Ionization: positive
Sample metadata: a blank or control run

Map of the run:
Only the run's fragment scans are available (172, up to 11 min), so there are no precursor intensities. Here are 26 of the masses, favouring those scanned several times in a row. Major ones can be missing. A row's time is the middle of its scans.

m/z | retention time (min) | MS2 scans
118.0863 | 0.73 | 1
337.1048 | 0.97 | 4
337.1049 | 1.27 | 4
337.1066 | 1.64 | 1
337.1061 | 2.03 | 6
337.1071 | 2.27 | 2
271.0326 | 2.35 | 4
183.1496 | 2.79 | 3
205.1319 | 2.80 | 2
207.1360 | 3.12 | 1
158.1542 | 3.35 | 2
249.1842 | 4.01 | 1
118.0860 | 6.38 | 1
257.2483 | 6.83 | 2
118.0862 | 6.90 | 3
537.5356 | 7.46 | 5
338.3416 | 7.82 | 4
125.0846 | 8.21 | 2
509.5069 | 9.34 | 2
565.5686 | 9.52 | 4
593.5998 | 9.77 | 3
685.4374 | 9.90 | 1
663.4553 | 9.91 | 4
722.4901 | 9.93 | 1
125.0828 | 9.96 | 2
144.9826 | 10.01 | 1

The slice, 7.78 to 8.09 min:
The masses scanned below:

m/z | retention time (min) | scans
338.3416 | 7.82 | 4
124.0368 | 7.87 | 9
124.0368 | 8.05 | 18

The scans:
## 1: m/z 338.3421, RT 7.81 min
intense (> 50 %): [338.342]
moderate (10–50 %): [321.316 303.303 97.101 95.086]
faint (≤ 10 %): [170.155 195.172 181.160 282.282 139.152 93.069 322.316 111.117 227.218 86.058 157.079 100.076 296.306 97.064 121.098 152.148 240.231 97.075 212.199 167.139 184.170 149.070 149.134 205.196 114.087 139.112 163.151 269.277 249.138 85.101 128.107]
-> A weak lead: FA 22:1 amide, C22H43NO, [M+H]+.
Peak formulas, by exact mass: 85.101: C6H13+ | 95.086: C7H11+ | 97.064: C6H9O+ | 97.101: C7H13+ | 100.076: C5H10NO+ | 111.117: C8H15+ | 128.107: C7H14NO+ | 139.112: C9H15O+ | 184.170: C11H22NO+ | 240.231: C15H30NO+ (C7H14 lost) | 303.303: C22H39+ (H2O + NH3 lost) | 321.316: C22H41O+ (NH3 lost) | 338.342: C22H44NO+ precursor

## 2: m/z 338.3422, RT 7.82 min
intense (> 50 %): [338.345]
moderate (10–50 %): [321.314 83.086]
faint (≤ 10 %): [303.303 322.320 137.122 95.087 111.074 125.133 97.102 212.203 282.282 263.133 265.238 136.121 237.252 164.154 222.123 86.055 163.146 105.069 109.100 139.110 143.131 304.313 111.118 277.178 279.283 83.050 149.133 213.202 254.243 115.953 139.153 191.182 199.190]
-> Neutral losses: NH3 to 321.314, H2O + NH3 to 303.303. Candidate ion formulas, none certain: C22H44NO+, score 0.82. If right, neutral C22H43NO, [M+H]+. Assuming C22H44NO+: assigned ions: 321.314 C22H41O+, 303.303 C22H39+, 149.133 C11H17+, 125.133 C9H17+, 105.069 C8H9+, 97.102 C7H13+, 83.086 C6H11+, 83.050 C5H7O+. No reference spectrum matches.

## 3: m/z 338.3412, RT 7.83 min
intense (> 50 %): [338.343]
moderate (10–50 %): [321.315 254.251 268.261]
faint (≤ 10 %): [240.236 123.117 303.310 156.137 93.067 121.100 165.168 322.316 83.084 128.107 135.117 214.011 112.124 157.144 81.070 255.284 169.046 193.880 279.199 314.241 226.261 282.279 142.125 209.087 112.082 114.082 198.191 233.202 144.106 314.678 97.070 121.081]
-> Tentative composition C22H44NO+.

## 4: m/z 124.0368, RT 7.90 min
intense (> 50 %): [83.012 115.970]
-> Tentative composition C4H7NNaO2+. This scan alone may not settle the call.
Peak formulas, by exact mass: 83.012: C4H3O2+

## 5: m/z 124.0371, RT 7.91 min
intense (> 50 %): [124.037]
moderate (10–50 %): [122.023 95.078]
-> Tentative composition C4H7NNaO2+. This scan alone may not settle the call.

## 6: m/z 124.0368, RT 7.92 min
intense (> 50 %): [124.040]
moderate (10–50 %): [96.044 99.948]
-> Tentative composition C4H7NNaO2+. This scan alone may not settle the call.

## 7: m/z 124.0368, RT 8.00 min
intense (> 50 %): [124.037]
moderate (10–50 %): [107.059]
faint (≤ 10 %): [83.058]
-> Tentative composition C4H7NNaO2+. This scan alone may not settle the call.

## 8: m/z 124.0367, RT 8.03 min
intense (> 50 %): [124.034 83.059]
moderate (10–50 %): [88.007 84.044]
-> Tentative composition C4H7NNaO2+. This scan alone may not settle the call.

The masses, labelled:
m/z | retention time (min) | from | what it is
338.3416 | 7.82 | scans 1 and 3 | tentatively FA 22:1 amide, C22H43NO [M+H]+, usually a lab contaminant
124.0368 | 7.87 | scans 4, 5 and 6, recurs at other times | tentatively C4H7NNaO2+ (perhaps background, or a peak's tail)
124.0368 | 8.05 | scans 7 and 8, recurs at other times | tentatively C4H7NNaO2+ (perhaps background, or a peak's tail)